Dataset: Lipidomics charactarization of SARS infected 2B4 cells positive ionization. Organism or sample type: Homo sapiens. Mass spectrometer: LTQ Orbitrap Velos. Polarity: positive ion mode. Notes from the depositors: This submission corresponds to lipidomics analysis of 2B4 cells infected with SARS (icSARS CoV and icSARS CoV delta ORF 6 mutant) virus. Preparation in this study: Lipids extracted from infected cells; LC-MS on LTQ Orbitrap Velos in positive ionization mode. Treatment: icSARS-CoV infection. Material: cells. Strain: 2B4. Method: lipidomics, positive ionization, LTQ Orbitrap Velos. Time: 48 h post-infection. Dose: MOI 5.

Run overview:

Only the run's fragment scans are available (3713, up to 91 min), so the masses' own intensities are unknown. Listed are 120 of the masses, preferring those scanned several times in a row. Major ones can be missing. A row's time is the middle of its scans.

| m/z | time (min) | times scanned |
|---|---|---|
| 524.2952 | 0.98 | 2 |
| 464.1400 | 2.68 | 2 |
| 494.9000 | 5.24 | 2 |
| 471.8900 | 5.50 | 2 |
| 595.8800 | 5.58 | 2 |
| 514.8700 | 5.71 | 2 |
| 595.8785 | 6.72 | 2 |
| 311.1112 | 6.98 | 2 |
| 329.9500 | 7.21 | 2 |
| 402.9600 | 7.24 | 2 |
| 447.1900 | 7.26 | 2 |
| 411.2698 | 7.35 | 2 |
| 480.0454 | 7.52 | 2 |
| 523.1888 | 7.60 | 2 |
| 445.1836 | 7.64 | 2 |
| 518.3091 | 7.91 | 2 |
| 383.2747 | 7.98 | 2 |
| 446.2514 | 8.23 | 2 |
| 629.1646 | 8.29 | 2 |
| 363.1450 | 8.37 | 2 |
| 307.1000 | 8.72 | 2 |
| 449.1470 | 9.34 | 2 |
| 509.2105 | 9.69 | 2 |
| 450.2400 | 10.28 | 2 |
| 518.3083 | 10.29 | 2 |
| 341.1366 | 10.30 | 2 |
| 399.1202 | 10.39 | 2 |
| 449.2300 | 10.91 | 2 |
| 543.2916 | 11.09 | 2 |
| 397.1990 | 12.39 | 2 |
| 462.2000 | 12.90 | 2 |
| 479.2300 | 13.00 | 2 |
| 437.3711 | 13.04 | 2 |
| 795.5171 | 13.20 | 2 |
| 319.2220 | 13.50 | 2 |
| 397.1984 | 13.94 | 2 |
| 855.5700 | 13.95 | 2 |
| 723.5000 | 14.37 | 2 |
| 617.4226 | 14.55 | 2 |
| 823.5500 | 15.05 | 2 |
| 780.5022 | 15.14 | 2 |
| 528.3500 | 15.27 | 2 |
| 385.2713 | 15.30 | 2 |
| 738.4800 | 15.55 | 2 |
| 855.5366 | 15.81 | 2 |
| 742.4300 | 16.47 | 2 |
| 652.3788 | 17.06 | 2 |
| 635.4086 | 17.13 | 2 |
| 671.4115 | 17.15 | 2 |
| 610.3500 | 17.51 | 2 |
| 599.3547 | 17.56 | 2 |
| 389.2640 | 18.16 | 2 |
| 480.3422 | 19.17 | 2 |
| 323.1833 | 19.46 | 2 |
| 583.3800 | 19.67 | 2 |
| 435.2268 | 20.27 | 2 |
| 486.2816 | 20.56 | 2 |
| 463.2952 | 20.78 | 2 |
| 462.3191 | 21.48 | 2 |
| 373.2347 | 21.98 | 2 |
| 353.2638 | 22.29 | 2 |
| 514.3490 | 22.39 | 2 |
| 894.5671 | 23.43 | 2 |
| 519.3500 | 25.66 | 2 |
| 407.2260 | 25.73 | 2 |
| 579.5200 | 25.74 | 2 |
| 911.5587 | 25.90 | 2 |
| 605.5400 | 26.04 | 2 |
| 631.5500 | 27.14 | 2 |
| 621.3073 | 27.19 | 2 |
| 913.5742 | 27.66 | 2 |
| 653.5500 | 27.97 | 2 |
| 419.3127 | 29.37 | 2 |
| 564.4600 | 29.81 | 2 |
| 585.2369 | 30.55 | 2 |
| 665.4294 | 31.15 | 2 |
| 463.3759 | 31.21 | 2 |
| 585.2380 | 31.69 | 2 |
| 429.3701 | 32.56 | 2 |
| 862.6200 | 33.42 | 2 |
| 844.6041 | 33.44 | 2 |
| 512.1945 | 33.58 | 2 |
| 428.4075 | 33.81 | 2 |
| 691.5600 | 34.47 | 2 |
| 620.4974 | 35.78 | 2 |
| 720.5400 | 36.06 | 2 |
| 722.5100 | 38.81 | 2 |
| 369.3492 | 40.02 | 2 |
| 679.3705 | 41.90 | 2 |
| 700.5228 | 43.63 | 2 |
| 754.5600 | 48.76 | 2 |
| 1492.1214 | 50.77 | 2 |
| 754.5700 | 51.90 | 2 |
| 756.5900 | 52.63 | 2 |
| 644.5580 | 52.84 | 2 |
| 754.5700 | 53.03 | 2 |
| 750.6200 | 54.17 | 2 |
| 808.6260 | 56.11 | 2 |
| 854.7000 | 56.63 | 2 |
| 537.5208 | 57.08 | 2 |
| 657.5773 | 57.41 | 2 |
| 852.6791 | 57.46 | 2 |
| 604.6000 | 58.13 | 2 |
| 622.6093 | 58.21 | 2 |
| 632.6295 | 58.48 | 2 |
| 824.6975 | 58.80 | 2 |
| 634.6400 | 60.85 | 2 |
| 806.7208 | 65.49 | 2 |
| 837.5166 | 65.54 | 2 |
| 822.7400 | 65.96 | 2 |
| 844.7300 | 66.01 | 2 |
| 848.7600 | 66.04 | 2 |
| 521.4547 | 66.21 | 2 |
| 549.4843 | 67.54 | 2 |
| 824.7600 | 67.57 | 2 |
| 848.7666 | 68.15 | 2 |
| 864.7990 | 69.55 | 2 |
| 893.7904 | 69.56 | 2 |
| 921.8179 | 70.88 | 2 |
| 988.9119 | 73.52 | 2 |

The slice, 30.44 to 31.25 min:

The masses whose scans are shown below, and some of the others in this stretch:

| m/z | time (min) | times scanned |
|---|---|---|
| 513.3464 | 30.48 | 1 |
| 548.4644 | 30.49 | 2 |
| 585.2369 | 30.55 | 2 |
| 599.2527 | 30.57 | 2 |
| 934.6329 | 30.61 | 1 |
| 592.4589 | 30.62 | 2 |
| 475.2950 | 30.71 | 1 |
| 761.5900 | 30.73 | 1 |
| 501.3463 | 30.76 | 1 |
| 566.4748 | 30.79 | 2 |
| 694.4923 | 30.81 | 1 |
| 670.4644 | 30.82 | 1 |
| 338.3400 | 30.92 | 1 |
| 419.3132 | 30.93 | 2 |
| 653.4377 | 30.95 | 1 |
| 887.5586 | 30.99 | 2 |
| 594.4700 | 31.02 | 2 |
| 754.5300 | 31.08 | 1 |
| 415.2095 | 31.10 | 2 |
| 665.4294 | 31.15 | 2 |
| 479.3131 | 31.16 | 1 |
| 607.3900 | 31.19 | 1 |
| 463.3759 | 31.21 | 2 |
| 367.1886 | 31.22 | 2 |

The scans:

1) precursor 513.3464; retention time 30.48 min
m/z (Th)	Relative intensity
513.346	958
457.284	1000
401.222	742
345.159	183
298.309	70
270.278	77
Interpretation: Best ion formula, uncertain: C32H50O3P+.
Assigned peaks: 513.346 = C32H50O3P+ (precursor); 457.284 = C28H42O3P+ (loss of C4H8); 401.222 = C24H34O3P+; 345.159 = C20H26O3P+
Structure candidates for C32H49O3P [M+H]+, most likely first: CC(C)COp1oc2c(C(C)(C)C)cc(C(C)(C)C)cc2c2cc(C(C)(C)C)cc(C(C)(C)C)c2o1 0.12; CCCCOp1oc2c(C(C)(C)C)cc(C(C)(C)C)cc2c2cc(C(C)(C)C)cc(C(C)(C)C)c2o1 (in silico) 0.08; CC(C)COp1oc2c(CC(C)C)cc(CC(C)C)cc2c2cc(CC(C)C)cc(CC(C)C)c2o1 0.04; other 0.76

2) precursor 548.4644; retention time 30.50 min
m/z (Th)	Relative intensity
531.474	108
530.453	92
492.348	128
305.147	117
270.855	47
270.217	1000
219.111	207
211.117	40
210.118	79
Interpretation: Best ion formula, uncertain: C34H62NO4+. This scan alone may not settle the call.
Assigned peaks: 530.453 = C34H60NO3+ (loss of H2O)

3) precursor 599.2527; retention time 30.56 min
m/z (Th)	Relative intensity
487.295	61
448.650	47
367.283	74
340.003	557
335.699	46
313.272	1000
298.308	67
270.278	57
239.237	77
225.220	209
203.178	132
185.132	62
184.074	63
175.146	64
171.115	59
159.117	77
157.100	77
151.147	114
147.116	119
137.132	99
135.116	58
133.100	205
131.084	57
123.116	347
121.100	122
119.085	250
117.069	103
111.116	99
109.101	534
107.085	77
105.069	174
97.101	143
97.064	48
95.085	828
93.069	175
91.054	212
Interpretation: By mass alone: 171.115 C13H15+, 157.100 C12H13+, 151.147 C11H19+, 147.116 C11H15+, 137.132 C10H17+, 135.116 C10H15+, 133.100 C10H13+, 123.116 C9H15+, 121.100 C9H13+, 119.085 C9H11+, 117.069 C9H9+, 111.116 C8H15+, 109.101 C8H13+, 107.085 C8H11+, 105.069 C8H9+, 97.101 C7H13+, 95.085 C7H11+, 93.069 C7H9+, 91.054 C7H7+.

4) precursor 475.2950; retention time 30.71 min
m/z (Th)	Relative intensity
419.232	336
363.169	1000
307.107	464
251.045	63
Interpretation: Likely formula C28H43O4P ([M+H]+, ion C28H44O4P+). Class: Organic phosphoric acids and derivatives.
Assigned peaks: 419.232 = C24H36O4P+ (loss of C4H8); 363.169 = C20H28O4P+; 307.107 = C16H20O4P+; 251.045 = C12H12O4P+
Structure candidates for C28H43O4P [M+H]+, most likely first: bis(2,4-ditert-butylphenyl) hydrogen phosphate, CC(C)(C)c1ccc(OP(=O)(O)Oc2ccc(C(C)(C)C)cc2C(C)(C)C)c(C(C)(C)C)c1 0.36; other 0.64

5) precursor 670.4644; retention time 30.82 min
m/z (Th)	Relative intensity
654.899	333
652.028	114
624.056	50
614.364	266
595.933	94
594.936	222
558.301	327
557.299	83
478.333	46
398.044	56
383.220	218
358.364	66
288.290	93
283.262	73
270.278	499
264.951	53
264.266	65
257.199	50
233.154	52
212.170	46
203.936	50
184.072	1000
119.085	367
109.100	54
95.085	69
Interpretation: Tentative formulas, best first: C40H64NO7+, score 0.21. By mass alone: 119.085 C9H11+, 109.100 C8H13+, 95.085 C7H11+.

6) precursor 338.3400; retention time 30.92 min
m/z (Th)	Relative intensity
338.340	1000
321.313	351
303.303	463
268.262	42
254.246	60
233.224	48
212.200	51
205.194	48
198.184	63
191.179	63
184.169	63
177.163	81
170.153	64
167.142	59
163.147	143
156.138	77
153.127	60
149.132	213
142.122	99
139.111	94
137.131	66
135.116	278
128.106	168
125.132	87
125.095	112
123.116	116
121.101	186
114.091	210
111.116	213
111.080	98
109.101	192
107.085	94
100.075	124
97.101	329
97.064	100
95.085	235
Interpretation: Likely formula C22H43NO ([M+H]+, ion C22H44NO+). Class: Fatty Acyls.
Assigned peaks: 338.340 = C22H44NO+ (precursor); 321.313 = C22H41O+ (loss of NH3); 303.303 = C22H39+ (loss of H2O + NH3); 268.262 = C17H34NO+ (loss of C5H10); 254.246 = C16H32NO+ (loss of C6H12); 212.200 = C13H26NO+; 198.184 = C12H24NO+; 184.169 = C11H22NO+; 177.163 = C13H21+; 170.153 = C10H20NO+; 167.142 = C11H19O+; 163.147 = C12H19+; 156.138 = C9H18NO+; 153.127 = C10H17O+; 149.132 = C11H17+; 142.122 = C8H16NO+; 139.111 = C9H15O+; 137.131 = C10H17+; 135.116 = C10H15+; 128.106 = C7H14NO+; 125.132 = C9H17+; 125.095 = C8H13O+; 123.116 = C9H15+; 121.101 = C9H13+; 114.091 = C6H12NO+; 111.116 = C8H15+; 111.080 = C7H11O+; 109.101 = C8H13+; 107.085 = C8H11+; 100.075 = C5H10NO+; 97.101 = C7H13+; 97.064 = C6H9O+; 95.085 = C7H11+

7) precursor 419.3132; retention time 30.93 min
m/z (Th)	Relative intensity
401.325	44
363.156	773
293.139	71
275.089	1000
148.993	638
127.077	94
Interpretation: Best ion formula, uncertain: C26H43O4+. This scan alone may not settle the call. Much of the strong signal is not assigned to this ion.

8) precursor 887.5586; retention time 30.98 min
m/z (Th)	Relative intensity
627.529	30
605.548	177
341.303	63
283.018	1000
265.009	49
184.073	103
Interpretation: Likely formula C45H85O13P ([M+Na]+, ion C45H85NaO13P+). Class: Glycerophospholipids.
Assigned peaks: 605.548 = C39H73O4+; 341.303 = C21H41O3+; 283.018 = C6H13NaO9P+

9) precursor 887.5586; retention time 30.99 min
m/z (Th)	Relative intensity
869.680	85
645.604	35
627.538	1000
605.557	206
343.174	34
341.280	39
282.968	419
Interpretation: Best ion formula, uncertain: C47H84O13P+. This scan alone may not settle the call.

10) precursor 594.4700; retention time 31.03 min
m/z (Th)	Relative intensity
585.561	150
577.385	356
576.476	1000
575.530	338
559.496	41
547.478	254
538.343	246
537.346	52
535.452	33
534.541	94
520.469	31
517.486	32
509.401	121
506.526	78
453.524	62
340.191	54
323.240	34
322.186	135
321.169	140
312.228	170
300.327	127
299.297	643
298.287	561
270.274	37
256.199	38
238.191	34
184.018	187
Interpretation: Best ion formula, uncertain: C35H64NO6+. This scan alone may not settle the call.

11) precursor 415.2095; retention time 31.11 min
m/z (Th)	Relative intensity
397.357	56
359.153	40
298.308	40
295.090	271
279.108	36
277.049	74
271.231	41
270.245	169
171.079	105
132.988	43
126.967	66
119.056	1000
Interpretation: Best ion formula, uncertain: C24H31O6+. This scan alone may not settle the call.

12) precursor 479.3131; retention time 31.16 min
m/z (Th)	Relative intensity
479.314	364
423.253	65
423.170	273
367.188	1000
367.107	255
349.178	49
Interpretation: Tentative formulas, best first: C31H43O4+, score 0.16.

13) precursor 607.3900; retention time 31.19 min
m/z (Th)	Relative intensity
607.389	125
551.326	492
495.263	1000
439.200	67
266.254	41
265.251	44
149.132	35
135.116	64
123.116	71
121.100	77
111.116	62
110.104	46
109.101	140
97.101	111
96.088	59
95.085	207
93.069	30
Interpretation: Likely formula C38H55O4P ([M+H]+, ion C38H56O4P+).
Assigned peaks: 607.389 = C38H56O4P+ (precursor); 551.326 = C34H48O4P+ (loss of C4H8); 495.263 = C30H40O4P+; 439.200 = C26H32O4P+; 265.251 = C18H33O+; 135.116 = C10H15+; 123.116 = C9H15+; 121.100 = C9H13+; 111.116 = C8H15+; 109.101 = C8H13+; 97.101 = C7H13+; 95.085 = C7H11+
Structure candidates for C38H55O4P [M+H]+, most likely first: CC(C)(C)c1ccc(OP(=O)(Oc2ccc(C(C)(C)C)cc2C(C)(C)C)Oc2ccc(C(C)(C)C)cc2C(C)(C)C)cc1 (in silico) 0.15; (2-tert-butylphenyl) bis(2,4-ditert-butylphenyl) phosphate, CC(C)(C)c1ccc(OP(=O)(Oc2ccccc2C(C)(C)C)Oc2ccc(C(C)(C)C)cc2C(C)(C)C)c(C(C)(C)C)c1 0.06; other 0.79

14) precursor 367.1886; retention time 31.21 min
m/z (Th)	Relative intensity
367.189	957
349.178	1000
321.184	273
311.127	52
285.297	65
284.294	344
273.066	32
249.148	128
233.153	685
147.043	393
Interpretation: The ion is C23H27O4+.
Assigned peaks: 367.189 = C23H27O4+ (precursor); 349.178 = C23H25O3+ (loss of H2O); 321.184 = C22H25O2+ (loss of CH2O2); 311.127 = C19H19O4+ (loss of C4H8); 249.148 = C15H21O3+; 233.153 = C15H21O2+; 147.043 = C9H7O2+

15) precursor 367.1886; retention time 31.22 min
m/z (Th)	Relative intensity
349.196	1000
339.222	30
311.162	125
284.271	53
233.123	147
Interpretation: The ion is C23H27O4+. This scan alone may not settle the call. Much of the strong signal is not assigned to this ion.

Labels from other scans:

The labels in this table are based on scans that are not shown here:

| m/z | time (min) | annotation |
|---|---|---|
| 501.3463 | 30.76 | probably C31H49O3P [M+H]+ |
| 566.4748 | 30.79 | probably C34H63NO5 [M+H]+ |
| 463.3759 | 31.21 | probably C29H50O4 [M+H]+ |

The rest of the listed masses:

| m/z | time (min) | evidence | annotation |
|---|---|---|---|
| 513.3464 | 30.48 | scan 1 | tentatively C32H50O3P+ |
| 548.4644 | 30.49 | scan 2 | tentatively C34H62NO4+ |
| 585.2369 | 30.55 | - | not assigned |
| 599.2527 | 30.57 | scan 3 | not assigned |
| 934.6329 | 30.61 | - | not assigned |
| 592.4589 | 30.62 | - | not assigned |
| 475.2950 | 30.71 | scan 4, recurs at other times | probably C28H43O4P [M+H]+ (perhaps background, or a peak's tail) |
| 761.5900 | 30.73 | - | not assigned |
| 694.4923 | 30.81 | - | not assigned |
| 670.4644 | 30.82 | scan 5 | not assigned |
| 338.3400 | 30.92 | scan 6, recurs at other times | probably C22H43NO [M+H]+ (perhaps background, or a peak's tail) |
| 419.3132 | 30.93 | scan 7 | tentatively C26H43O4+ (the spectrum may be mixed) |
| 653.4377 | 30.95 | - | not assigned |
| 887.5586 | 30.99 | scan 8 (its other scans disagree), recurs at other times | probably C45H85O13P [M+Na]+ (perhaps background, or a peak's tail) |
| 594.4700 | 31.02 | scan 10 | tentatively C35H64NO6+ |
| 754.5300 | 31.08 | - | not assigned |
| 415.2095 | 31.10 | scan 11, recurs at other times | tentatively C24H31O6+ (perhaps background, or a peak's tail) |
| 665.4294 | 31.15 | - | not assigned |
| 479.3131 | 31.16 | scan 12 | not assigned |
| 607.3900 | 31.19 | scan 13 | probably C38H55O4P [M+H]+ |
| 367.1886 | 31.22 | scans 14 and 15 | C23H27O4+ |